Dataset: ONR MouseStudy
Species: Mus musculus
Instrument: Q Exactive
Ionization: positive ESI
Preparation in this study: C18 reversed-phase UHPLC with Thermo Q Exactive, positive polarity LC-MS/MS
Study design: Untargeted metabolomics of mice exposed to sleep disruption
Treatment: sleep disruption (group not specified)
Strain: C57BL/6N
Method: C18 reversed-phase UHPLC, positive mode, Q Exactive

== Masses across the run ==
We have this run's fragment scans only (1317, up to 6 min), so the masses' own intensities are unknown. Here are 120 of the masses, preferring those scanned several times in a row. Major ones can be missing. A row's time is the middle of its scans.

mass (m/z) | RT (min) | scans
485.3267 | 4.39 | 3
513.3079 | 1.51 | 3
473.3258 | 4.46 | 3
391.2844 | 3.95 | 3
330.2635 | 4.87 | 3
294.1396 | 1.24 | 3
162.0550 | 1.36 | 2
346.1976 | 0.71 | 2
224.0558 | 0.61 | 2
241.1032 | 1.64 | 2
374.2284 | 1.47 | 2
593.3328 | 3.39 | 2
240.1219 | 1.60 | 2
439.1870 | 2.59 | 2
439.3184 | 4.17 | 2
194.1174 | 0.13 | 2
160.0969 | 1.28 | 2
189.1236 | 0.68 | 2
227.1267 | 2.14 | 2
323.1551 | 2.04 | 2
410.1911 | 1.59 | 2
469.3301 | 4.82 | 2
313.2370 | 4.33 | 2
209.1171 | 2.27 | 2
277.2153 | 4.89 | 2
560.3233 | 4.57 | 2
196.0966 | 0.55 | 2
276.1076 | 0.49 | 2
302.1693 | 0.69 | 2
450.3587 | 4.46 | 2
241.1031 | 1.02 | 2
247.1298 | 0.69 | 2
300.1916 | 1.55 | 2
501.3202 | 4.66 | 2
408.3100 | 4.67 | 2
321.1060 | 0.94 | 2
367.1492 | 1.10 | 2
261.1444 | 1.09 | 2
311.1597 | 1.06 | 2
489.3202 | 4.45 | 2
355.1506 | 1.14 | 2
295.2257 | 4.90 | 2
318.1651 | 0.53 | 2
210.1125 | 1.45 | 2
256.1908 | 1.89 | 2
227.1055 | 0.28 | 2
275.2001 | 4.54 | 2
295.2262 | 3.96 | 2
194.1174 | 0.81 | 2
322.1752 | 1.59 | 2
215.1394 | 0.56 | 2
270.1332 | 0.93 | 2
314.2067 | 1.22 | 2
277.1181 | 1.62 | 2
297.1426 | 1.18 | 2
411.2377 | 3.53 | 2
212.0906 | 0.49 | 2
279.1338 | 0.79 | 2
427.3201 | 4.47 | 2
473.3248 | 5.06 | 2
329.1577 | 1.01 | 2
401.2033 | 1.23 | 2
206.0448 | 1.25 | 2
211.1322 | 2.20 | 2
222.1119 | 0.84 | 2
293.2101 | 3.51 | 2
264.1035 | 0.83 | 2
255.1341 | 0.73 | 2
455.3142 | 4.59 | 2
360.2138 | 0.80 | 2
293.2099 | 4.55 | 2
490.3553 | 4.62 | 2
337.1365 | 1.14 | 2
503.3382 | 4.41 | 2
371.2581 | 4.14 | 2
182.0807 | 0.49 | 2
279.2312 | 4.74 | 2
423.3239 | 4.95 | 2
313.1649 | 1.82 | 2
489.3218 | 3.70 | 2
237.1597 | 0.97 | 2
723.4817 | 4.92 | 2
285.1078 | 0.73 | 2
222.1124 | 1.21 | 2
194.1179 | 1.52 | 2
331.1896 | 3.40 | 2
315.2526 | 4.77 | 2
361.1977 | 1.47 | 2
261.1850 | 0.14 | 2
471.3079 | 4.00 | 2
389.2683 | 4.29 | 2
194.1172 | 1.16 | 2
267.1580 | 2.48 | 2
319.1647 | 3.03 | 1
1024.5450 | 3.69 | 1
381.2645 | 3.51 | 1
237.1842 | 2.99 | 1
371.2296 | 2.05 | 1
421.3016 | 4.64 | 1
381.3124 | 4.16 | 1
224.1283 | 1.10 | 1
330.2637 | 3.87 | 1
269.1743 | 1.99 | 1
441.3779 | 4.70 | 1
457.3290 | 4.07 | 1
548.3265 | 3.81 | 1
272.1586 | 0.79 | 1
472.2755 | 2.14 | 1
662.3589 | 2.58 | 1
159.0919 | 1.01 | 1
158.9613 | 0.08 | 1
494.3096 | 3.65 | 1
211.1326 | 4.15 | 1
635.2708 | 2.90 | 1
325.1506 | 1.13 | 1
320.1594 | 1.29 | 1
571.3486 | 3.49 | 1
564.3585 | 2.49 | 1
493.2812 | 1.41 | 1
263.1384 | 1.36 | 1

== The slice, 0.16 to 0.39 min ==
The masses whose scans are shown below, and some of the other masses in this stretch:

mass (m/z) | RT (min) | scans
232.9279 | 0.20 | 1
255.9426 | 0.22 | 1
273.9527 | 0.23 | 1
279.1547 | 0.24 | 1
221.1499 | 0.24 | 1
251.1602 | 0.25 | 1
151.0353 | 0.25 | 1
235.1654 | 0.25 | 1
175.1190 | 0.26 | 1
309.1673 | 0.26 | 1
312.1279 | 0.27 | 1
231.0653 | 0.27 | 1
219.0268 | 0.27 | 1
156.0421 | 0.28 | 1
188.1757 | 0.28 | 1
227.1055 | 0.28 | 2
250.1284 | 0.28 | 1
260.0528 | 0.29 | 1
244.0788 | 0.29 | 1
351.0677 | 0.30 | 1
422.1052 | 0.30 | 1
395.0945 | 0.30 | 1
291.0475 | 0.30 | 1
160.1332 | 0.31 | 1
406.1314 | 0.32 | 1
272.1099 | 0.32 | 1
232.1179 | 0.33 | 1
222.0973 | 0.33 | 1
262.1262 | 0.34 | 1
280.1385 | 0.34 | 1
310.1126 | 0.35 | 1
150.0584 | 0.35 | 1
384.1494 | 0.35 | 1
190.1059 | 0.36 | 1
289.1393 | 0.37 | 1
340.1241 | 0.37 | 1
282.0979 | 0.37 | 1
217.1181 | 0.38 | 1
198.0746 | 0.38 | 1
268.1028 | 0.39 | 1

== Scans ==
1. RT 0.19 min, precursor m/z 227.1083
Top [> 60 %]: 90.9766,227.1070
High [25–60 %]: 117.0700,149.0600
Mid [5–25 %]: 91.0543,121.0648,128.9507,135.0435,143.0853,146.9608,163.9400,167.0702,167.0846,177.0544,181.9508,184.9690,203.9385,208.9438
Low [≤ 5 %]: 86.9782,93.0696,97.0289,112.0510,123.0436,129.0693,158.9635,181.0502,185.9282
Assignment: Small ions: 143.0853 C11H11+, 121.0648 C8H9O+, 117.0700 C9H9+, 97.0289 C5H5O2+, 91.0543 C7H7+. Often a marker: 91.0543 (benzyl or tropylium); isomers are possible.

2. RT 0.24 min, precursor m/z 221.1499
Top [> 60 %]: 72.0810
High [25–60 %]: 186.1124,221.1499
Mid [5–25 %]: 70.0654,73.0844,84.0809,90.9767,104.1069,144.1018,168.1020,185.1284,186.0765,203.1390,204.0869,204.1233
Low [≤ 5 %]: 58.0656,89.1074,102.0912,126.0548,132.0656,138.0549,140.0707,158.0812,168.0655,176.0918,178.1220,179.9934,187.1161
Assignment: Likely formula C9H20N2O4 ([M+H]+, ion C9H21N2O4+).
Chance of each structure for C9H20N2O4 [M+H]+: 0.13 NCCCCNCC(=O)C(O)C(O)CO (in silico); 0.03 NCCCCNCC1(O)OCC(O)C1O (in silico); 0.84 something else
Peak formulas, by exact mass: 70.0654 C4H8N+; 72.0810 C4H10N+; 84.0809 C5H10N+; 104.1069 C5H14NO+; 126.0548 C6H8NO2+; 144.1018 C7H14NO2+ (C2H7NO2 lost); 158.0812 C7H12NO3+; 168.1020 C9H14NO2+ (2 H2O + NH3 lost); 185.1284 C9H17N2O2+ (2 H2O lost); 186.1124 C9H16NO3+ (H2O + NH3 lost); 203.1390 C9H19N2O3+ (H2O lost); 204.1233 C9H18NO4+ (NH3 lost); 221.1499 precursor

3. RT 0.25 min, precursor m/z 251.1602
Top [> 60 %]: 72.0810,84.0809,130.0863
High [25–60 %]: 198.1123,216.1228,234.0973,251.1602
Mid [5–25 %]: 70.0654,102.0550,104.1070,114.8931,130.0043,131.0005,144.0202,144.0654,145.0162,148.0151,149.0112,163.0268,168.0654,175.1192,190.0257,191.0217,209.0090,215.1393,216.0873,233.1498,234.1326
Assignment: Likely formula C10H22N2O5 ([M+H]+, ion C10H23N2O5+).
Chance of each structure for C10H22N2O5 [M+H]+: 0.06 NCCCCNCC(=O)C(O)C(O)C(O)CO (in silico); 0.05 NCCCCNCC1(O)OCC(O)C(O)C1O (in silico); 0.89 something else
Peak formulas, by exact mass: 70.0654 C4H8N+; 72.0810 C4H10N+; 84.0809 C5H10N+; 102.0550 C4H8NO2+; 104.1070 C5H14NO+; 130.0863 C6H12NO2+; 198.1123 C10H16NO3+ (2 H2O + NH3 lost); 215.1393 C10H19N2O3+ (2 H2O lost); 216.1228 C10H18NO4+ (H2O + NH3 lost); 233.1498 C10H21N2O4+ (H2O lost); 234.1326 C10H20NO5+ (NH3 lost); 251.1602 precursor

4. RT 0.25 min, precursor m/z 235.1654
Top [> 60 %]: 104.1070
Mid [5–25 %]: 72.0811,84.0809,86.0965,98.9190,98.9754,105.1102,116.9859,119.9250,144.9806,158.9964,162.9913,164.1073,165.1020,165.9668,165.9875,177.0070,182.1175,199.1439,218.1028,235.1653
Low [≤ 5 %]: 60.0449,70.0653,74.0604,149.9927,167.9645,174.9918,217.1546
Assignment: Likely formula C10H22N2O4 ([M+H]+, ion C10H23N2O4+). This scan alone may not settle the call.
Peak formulas, by exact mass: 60.0449 C2H6NO+; 70.0653 C4H8N+; 72.0811 C4H10N+; 84.0809 C5H10N+; 86.0965 C5H12N+; 104.1070 C5H14NO+; 164.1073 C10H14NO+; 165.1020 C9H13N2O+; 182.1175 C10H16NO2+ (2 H2O + NH3 lost); 199.1439 C10H19N2O2+ (2 H2O lost); 217.1546 C10H21N2O3+ (H2O lost); 235.1653 precursor

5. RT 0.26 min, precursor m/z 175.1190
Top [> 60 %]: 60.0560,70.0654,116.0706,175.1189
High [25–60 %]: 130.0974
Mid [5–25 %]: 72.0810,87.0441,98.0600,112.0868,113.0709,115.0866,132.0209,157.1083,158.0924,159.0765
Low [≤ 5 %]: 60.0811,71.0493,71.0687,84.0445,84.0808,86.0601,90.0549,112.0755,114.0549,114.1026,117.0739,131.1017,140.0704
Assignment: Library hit: Arginine; C6H14N4O2; [M+H]+; N=C(N)NCCCC(N)C(=O)O. (Carboxylic acids and derivatives).
Peak formulas, by exact mass: 70.0654 C4H8N+; 71.0493 C4H7O+; 72.0810 C4H10N+; 98.0600 C5H8NO+ (CH7N3O lost); 112.0868 C5H10N3+ (CH5NO2 lost); 113.0709 C5H9N2O+ (CH6N2O lost); 114.1026 C5H12N3+ (CH3NO2 lost); 115.0866 C5H11N2O+ (CH4N2O lost); 116.0706 C5H10NO2+ from *CCCC(N)C(=O)O; 130.0974 C5H12N3O+ (CH3NO lost); 157.1083 C6H13N4O+ (H2O lost); 158.0924 C6H12N3O2+ (NH3 lost); 175.1189 precursor

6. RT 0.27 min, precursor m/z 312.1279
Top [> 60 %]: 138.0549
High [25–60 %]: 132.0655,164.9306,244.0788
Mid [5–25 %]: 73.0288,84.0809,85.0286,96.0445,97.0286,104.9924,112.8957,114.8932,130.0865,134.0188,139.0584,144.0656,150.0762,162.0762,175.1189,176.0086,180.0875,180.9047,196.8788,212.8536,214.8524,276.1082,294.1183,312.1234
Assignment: Ion formula probably C11H22NO9+.
Peak formulas, by exact mass: 73.0288 C3H5O2+; 84.0809 C5H10N+; 85.0286 C4H5O2+; 96.0445 C5H6NO+; 97.0286 C5H5O2+; 130.0865 C6H12NO2+; 132.0655 C5H10NO3+; 138.0549 C7H8NO2+; 144.0656 C6H10NO3+; 150.0762 C5H12NO4+; 162.0762 C6H12NO4+; 180.0875 C6H14NO5+; 276.1082 C11H18NO7+ (2 H2O lost); 294.1183 C11H20NO8+ (H2O lost)

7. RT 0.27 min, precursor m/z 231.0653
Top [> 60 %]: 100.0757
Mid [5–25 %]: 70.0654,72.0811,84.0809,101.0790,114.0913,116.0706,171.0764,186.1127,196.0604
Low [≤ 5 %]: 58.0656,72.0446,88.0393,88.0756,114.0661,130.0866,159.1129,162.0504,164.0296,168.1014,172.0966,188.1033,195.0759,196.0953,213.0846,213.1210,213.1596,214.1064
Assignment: Small ions: 171.0764 C7H11N2O3+, 116.0706 C5H10NO2+, 84.0809 C5H10N+, 72.0811 C4H10N+, 70.0654 C4H8N+.

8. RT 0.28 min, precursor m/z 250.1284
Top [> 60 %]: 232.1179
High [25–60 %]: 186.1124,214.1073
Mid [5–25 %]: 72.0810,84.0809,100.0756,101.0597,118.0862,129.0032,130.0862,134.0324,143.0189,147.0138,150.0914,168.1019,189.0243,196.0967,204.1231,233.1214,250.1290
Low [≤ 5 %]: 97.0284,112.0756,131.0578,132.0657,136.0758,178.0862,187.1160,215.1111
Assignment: Likely formula C10H19NO6 ([M+H]+, ion C10H20NO6+).
Chance of each structure for C10H19NO6 [M+H]+: 0.12 CC(C)C(NCC1(O)OCC(O)C1O)C(=O)O (in silico); 0.08 CC(C)C(NCC(=O)C(O)C(O)CO)C(=O)O; 0.80 something else
Peak formulas, by exact mass: 72.0810 C4H10N+; 84.0809 C5H10N+; 97.0284 C5H5O2+; 100.0756 C5H10NO+; 101.0597 C5H9O2+; 118.0862 C5H12NO2+; 130.0862 C6H12NO2+; 150.0914 C9H12NO+; 168.1019 C9H14NO2+; 178.0862 C10H12NO2+; 186.1124 C9H16NO3+ (CH2O2 + H2O lost); 196.0967 C10H14NO3+ (3 H2O lost); 204.1231 C9H18NO4+ (CH2O2 lost); 214.1073 C10H16NO4+ (2 H2O lost); 232.1179 C10H18NO5+ (H2O lost); 250.1290 precursor

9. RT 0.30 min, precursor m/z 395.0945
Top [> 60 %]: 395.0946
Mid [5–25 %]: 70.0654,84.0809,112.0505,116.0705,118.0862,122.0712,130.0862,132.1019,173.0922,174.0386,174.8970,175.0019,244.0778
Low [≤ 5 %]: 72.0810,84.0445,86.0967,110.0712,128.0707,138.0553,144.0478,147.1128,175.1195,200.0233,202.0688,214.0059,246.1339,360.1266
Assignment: Small ions: 173.0922 C7H13N2O3+, 147.1128 C6H15N2O2+, 138.0553 C7H8NO2+, 132.1019 C6H14NO2+, 128.0707 C6H10NO2+, 118.0862 C5H12NO2+, 116.0705 C5H10NO2+, 112.0505 C4H6N3O+, 110.0712 C5H8N3+, 86.0967 C5H12N+, 84.0809 C5H10N+, 84.0445 C4H6NO+, 72.0810 C4H10N+, 70.0654 C4H8N+. Often a marker: 86.0967 (leucine or isoleucine immonium), 84.0809 (lysine or pipecolate immonium), 70.0654 (proline immonium); isomers are possible. Ranked ion formulas (unconfirmed): C14H15N6O8+, score 0.09.

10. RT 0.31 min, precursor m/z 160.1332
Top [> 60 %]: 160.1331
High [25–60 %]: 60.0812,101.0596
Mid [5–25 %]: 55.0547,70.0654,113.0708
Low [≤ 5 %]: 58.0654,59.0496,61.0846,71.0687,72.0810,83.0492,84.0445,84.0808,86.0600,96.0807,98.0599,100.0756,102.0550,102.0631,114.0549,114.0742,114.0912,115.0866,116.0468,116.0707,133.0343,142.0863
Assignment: The ion is C8H18NO2+.
Peak formulas, by exact mass: 55.0547 C4H7+; 60.0812 C3H10N+; 70.0654 C4H8N+ (C4H10O2 lost); 72.0810 C4H10N+ (C4H8O2 lost); 83.0492 C5H7O+; 101.0596 C5H9O2+ (C3H9N lost); 114.0912 C6H12NO+ (C2H6O lost); 160.1331 precursor

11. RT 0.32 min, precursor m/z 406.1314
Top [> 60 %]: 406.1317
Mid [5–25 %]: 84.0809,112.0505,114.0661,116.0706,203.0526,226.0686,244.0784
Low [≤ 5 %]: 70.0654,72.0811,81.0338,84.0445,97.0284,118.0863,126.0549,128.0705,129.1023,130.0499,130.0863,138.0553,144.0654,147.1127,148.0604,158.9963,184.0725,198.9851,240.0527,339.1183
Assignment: Likely Gal.beta.1-4GlcNAc, CC(=O)NC1C(O)OC(CO)C(OC2OC(CO)C(O)C(O)C2O)C1O or a close isomer (C14H25NO11, [M+Na]+). Likely class: Organooxygen compounds.
Peak formulas, by exact mass: 70.0654 C4H8N+; 72.0811 C4H10N+; 81.0338 C5H5O+; 84.0445 C4H6NO+; 84.0809 C5H10N+; 97.0284 C5H5O2+; 116.0706 C5H10NO2+; 118.0863 C5H12NO2+; 126.0549 C6H8NO2+; 128.0705 C6H10NO2+; 130.0499 C5H8NO3+; 130.0863 C6H12NO2+; 138.0553 C7H8NO2+; 144.0654 C6H10NO3+; 148.0604 C5H10NO4+; 198.9851 C5H4NaO7+; 203.0526 C6H12NaO6+; 226.0686 C8H13NNaO5+; 244.0784 C8H15NNaO6+; 406.1317 precursor

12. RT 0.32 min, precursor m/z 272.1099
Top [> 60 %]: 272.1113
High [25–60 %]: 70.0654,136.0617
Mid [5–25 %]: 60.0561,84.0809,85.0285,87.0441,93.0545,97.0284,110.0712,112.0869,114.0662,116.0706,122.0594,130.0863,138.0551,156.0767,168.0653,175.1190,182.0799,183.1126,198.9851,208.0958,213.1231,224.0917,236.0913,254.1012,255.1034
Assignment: Appears at about the same time as scan 8, and together they fit one molecule, C10H19NO6, as [M+H]+ there and [M+Na]+ here. The ion is then C10H19NNaO6+.
Peak formulas, by exact mass: 70.0654 C4H8N+; 84.0809 C5H10N+; 85.0285 C4H5O2+; 87.0441 C4H7O2+; 93.0545 C3H9O3+; 97.0284 C5H5O2+; 116.0706 C5H10NO2+; 122.0594 C7H8NO+; 130.0863 C6H12NO2+; 138.0551 C7H8NO2+; 168.0653 C8H10NO3+; 254.1012 C10H17NNaO5+ (H2O lost); 272.1113 precursor

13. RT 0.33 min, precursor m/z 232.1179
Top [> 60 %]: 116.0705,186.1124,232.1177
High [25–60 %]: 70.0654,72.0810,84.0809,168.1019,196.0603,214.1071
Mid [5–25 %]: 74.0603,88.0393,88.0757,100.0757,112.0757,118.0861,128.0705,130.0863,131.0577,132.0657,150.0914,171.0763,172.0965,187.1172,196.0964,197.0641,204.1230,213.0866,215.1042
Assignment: Elutes with scan 8, and together they fit one molecule, C10H19NO6, as [M+H]+ there and [M+H-H2O]+ here. So this ion is probably C10H18NO5+.
Peak formulas, by exact mass: 70.0654 C4H8N+; 72.0810 C4H10N+; 74.0603 C3H8NO+; 84.0809 C5H10N+; 88.0393 C3H6NO2+; 88.0757 C4H10NO+; 100.0757 C5H10NO+; 112.0757 C6H10NO+; 116.0705 C5H10NO2+; 118.0861 C5H12NO2+; 128.0705 C6H10NO2+; 130.0863 C6H12NO2+; 132.0657 C5H10NO3+; 150.0914 C9H12NO+; 168.1019 C9H14NO2+ (CH2O2 + H2O lost); 172.0965 C8H14NO3+ (C2H4O2 lost); 186.1124 C9H16NO3+ (CH2O2 lost); 196.0964 C10H14NO3+ (2 H2O lost); 204.1230 C9H18NO4+ (CO lost); 214.1071 C10H16NO4+ (H2O lost); 232.1177 precursor

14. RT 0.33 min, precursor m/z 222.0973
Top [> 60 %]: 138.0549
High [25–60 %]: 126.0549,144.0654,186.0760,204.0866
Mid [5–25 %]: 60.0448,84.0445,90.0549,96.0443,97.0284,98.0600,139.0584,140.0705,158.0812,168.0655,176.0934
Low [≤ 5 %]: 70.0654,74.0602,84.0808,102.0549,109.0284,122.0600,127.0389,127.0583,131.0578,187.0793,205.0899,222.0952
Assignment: The ion is C8H16NO6+. Likely class: Organooxygen compounds.
Peak formulas, by exact mass: 60.0448 C2H6NO+; 84.0445 C4H6NO+; 90.0549 C3H8NO2+; 96.0443 C5H6NO+; 97.0284 C5H5O2+; 98.0600 C5H8NO+; 126.0549 C6H8NO2+; 138.0549 C7H8NO2+; 140.0705 C7H10NO2+; 144.0654 C6H10NO3+ (C2H6O3 lost); 158.0812 C7H12NO3+ (CH2O2 + H2O lost); 168.0655 C8H10NO3+ (3 H2O lost); 186.0760 C8H12NO4+ (2 H2O lost); 204.0866 C8H14NO5+ (H2O lost); 222.0952 precursor

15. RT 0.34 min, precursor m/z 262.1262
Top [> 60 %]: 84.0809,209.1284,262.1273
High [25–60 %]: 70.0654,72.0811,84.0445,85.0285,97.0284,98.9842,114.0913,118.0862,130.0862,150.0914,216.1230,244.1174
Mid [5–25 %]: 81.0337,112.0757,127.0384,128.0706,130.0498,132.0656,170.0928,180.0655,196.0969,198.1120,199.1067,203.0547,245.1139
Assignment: Small ions: 150.0914 C9H12NO+, 118.0862 C5H12NO2+, 84.0809 C5H10N+, 84.0445 C4H6NO+, 81.0337 C5H5O+, 72.0811 C4H10N+, 70.0654 C4H8N+. Often a marker: 84.0809 (lysine or pipecolate immonium), 84.0445 (glutamate or glutamine fragment), 70.0654 (proline immonium); isomers are possible.

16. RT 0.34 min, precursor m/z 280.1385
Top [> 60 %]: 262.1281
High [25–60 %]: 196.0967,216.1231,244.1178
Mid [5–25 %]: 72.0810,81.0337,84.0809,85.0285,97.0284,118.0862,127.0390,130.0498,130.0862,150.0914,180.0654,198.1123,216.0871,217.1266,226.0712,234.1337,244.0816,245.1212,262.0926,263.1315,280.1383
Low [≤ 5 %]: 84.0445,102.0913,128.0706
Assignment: Likely formula C11H21NO7 ([M+H]+, ion C11H22NO7+). Likely class: Carboxylic acids and derivatives.
Chance of each structure for C11H21NO7 [M+H]+: 0.15 N-(1-Deoxy-1-fructosyl)valine, CC(C)C(NCC1(O)OC(CO)C(O)C1O)C(=O)O; 0.08 CC(C)C(NCC(=O)C(O)C(O)C(O)CO)C(=O)O; 0.07 N-(1-deoxy-fructopyranos-1-yl)-valine betaine, CC(C)C(NCC1(O)OCC(O)C(O)C1O)C(=O)O; 0.70 something else
Peak formulas, by exact mass: 72.0810 C4H10N+; 81.0337 C5H5O+; 84.0445 C4H6NO+; 84.0809 C5H10N+; 85.0285 C4H5O2+; 97.0284 C5H5O2+; 102.0913 C5H12NO+; 118.0862 C5H12NO2+; 127.0390 C6H7O3+; 128.0706 C6H10NO2+; 130.0498 C5H8NO3+; 130.0862 C6H12NO2+; 150.0914 C9H12NO+; 180.0654 C9H10NO3+; 196.0967 C10H14NO3+; 198.1123 C10H16NO3+; 216.0871 C9H14NO5+; 216.1231 C10H18NO4+ (CH2O2 + H2O lost); 234.1337 C10H20NO5+ (CH2O2 lost); 244.1178 C11H18NO5+ (2 H2O lost); 262.1281 C11H20NO6+ (H2O lost); 280.1383 precursor

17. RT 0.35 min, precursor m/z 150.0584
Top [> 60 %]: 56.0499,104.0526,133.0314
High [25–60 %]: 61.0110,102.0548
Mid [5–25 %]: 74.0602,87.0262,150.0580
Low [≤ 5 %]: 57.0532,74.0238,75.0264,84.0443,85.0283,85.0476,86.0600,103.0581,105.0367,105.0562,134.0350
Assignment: Level 2: Methionine | C5H11NO2S | [M+H]+ | OC(=O)C(N)CCSC. Compound class: Carboxylic acids and derivatives.
Peak formulas, by exact mass: 56.0499 C3H6N+ (C2H6O2S lost); 61.0110 C2H5S+ (C3H7NO2 lost); 74.0238 C2H4NO2+ (C3H8S lost); 74.0602 C3H8NO+ (C2H4OS lost); 84.0443 C4H6NO+; 85.0283 C4H5O2+; 87.0262 C4H7S+ (CH5NO2 lost); 102.0548 C4H8NO2+ (CH4S lost); 104.0526 C4H10NS+ (CH2O2 lost); 105.0367 C4H9OS+ (CH3NO lost); 133.0314 C5H9O2S+ (NH3 lost); 150.0580 precursor

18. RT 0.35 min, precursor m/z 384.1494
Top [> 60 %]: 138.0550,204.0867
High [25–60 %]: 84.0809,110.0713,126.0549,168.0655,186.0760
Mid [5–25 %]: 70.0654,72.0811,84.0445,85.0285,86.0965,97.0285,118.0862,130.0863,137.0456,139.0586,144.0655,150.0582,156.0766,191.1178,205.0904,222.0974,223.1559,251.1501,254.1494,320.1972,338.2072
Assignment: Comes out with scan 11, and together they fit one molecule, C14H25NO11, as [M+Na]+ there and [M+H]+ here. [M+H]+ of C14H25NO11: Gal.beta.1-4GlcNAc, CC(=O)NC1C(O)OC(CO)C(OC2OC(CO)C(O)C(O)C2O)C1O, or an isomer much like it. Likely class: Organooxygen compounds.
Chance of each structure for C14H25NO11 [M+H]+: 0.26 Gal.beta.1-4GlcNAc, CC(=O)NC1C(O)OC(CO)C(OC2OC(CO)C(O)C(O)C2O)C1O; 0.14 Glycan Lacto-N-biose, CC(=O)NC1C(O)OC(CO)C(O)C1OC1OC(CO)C(O)C(O)C1O; 0.07 beta-Galp-(1->6)-GlcNAcp, CC(=O)NC1C(O)OC(COC2OC(CO)C(O)C(O)C2O)C(O)C1O; 0.03 beta-GalpNAc-(1->2)-Galp, CC(=O)NC1C(OC2C(O)OC(CO)C(O)C2O)OC(CO)C(O)C1O; 0.50 something else
Peak formulas, by exact mass: 70.0654 C4H8N+; 72.0811 C4H10N+; 84.0445 C4H6NO+; 84.0809 C5H10N+; 85.0285 C4H5O2+; 86.0965 C5H12N+; 97.0285 C5H5O2+; 118.0862 C5H12NO2+; 126.0549 C6H8NO2+; 130.0863 C6H12NO2+; 138.0550 C7H8NO2+; 144.0655 C6H10NO3+; 168.0655 C8H10NO3+; 186.0760 C8H12NO4+; 204.0867 C8H14NO5+; 222.0974 C8H16NO6+; 251.1501 C11H23O6+

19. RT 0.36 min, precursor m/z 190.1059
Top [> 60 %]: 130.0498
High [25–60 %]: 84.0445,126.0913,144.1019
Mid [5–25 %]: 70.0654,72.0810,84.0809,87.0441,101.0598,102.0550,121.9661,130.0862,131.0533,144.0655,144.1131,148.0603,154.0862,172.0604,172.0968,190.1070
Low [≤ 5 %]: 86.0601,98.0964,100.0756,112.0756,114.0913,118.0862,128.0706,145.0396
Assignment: The ion is C8H16NO4+. Likely class: Carboxylic acids and derivatives.
Peak formulas, by exact mass: 70.0654 C4H8N+; 72.0810 C4H10N+; 84.0445 C4H6NO+; 84.0809 C5H10N+; 86.0601 C4H8NO+; 87.0441 C4H7O2+; 98.0964 C6H12N+ (C2H4O4 lost); 100.0756 C5H10NO+ (C3H6O3 lost); 101.0598 C5H9O2+ (C3H7NO2 lost); 102.0550 C4H8NO2+ (C4H8O2 lost); 112.0756 C6H10NO+ (C2H6O3 lost); 114.0913 C6H12NO+ (C2H4O3 lost); 118.0862 C5H12NO2+ (C3H4O2 lost); 126.0913 C7H12NO+ (CH2O2 + H2O lost); 128.0706 C6H10NO2+ (C2H6O2 lost); 130.0498 C5H8NO3+ (C3H8O lost); 130.0862 C6H12NO2+ (C2H4O2 lost); 144.0655 C6H10NO3+ (C2H6O lost); 144.1019 C7H14NO2+ (CH2O2 lost); 148.0603 C5H10NO4+ (C3H6 lost); 154.0862 C8H12NO2+ (2 H2O lost); 172.0968 C8H14NO3+ (H2O lost); 190.1070 precursor

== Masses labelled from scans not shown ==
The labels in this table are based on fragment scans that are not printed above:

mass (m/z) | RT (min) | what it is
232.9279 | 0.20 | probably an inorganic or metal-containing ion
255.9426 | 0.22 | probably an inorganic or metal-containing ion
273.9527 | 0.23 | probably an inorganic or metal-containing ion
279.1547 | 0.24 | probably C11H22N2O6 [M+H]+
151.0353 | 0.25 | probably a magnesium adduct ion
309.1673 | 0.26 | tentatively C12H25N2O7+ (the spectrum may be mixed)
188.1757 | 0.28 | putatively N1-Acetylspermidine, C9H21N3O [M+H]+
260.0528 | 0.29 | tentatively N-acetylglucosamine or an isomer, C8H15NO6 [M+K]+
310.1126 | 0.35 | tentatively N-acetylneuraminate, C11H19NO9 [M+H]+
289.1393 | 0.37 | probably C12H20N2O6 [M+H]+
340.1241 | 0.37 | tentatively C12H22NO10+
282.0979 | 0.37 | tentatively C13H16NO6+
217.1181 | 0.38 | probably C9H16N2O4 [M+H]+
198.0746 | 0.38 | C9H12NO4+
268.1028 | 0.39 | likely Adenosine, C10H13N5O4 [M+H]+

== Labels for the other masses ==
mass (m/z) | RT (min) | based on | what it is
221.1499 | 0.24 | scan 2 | probably C9H20N2O4 [M+H]+
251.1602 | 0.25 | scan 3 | probably C10H22N2O5 [M+H]+
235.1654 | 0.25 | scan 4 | probably C10H22N2O4 [M+H]+
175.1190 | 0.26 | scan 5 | putatively Arginine, C6H14N4O2 [M+H]+
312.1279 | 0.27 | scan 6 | tentatively C11H22NO9+
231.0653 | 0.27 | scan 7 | unlabelled
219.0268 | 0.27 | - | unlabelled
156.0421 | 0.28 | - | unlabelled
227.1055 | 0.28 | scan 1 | unlabelled
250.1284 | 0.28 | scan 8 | probably C10H19NO6 [M+H]+
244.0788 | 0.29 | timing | probably [M+Na]+ of the molecule that gives 260.0528 (tentatively N-acetylglucosamine or an isomer)
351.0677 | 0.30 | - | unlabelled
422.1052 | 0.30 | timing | probably [M+K]+ of the molecule that gives 384.1494 (Gal.beta.1-4GlcNAc or an isomer)
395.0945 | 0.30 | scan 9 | unlabelled
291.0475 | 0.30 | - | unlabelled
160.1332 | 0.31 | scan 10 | C8H18NO2+
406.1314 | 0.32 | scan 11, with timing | probably [M+Na]+ of the molecule that gives 384.1494 (Gal.beta.1-4GlcNAc or an isomer)
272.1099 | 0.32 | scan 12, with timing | probably [M+Na]+ of the molecule that gives 250.1284 (C10H19NO6)
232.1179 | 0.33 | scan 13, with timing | probably [M+H-H2O]+ of the molecule that gives 250.1284 (C10H19NO6)
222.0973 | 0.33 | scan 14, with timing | probably [M+H]+ of the molecule that gives 260.0528 (tentatively N-acetylglucosamine or an isomer)
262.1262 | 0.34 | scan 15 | unlabelled
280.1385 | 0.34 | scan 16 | probably C11H21NO7 [M+H]+
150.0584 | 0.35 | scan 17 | putatively Methionine, C5H11NO2S [M+H]+
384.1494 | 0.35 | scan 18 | Gal.beta.1-4GlcNAc or an isomer, C14H25NO11 [M+H]+
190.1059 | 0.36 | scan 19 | C8H16NO4+

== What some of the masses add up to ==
- At 0.28 min, 3 masses probably come from one molecule, C10H19NO6: 250.1284 [M+H]+, 272.1099 [M+Na]+ and 232.1179 [M+H-H2O]+.
- At 0.29 min, 3 masses probably come from one molecule, tentatively N-acetylglucosamine or an isomer (C8H15NO6): 260.0528 [M+K]+, 222.0973 [M+H]+ and 244.0788 [M+Na]+.
- At 0.35 min, 3 masses probably come from one molecule, Gal.beta.1-4GlcNAc or an isomer (C14H25NO11): 384.1494 [M+H]+, 406.1314 [M+Na]+ and 422.1052 [M+K]+.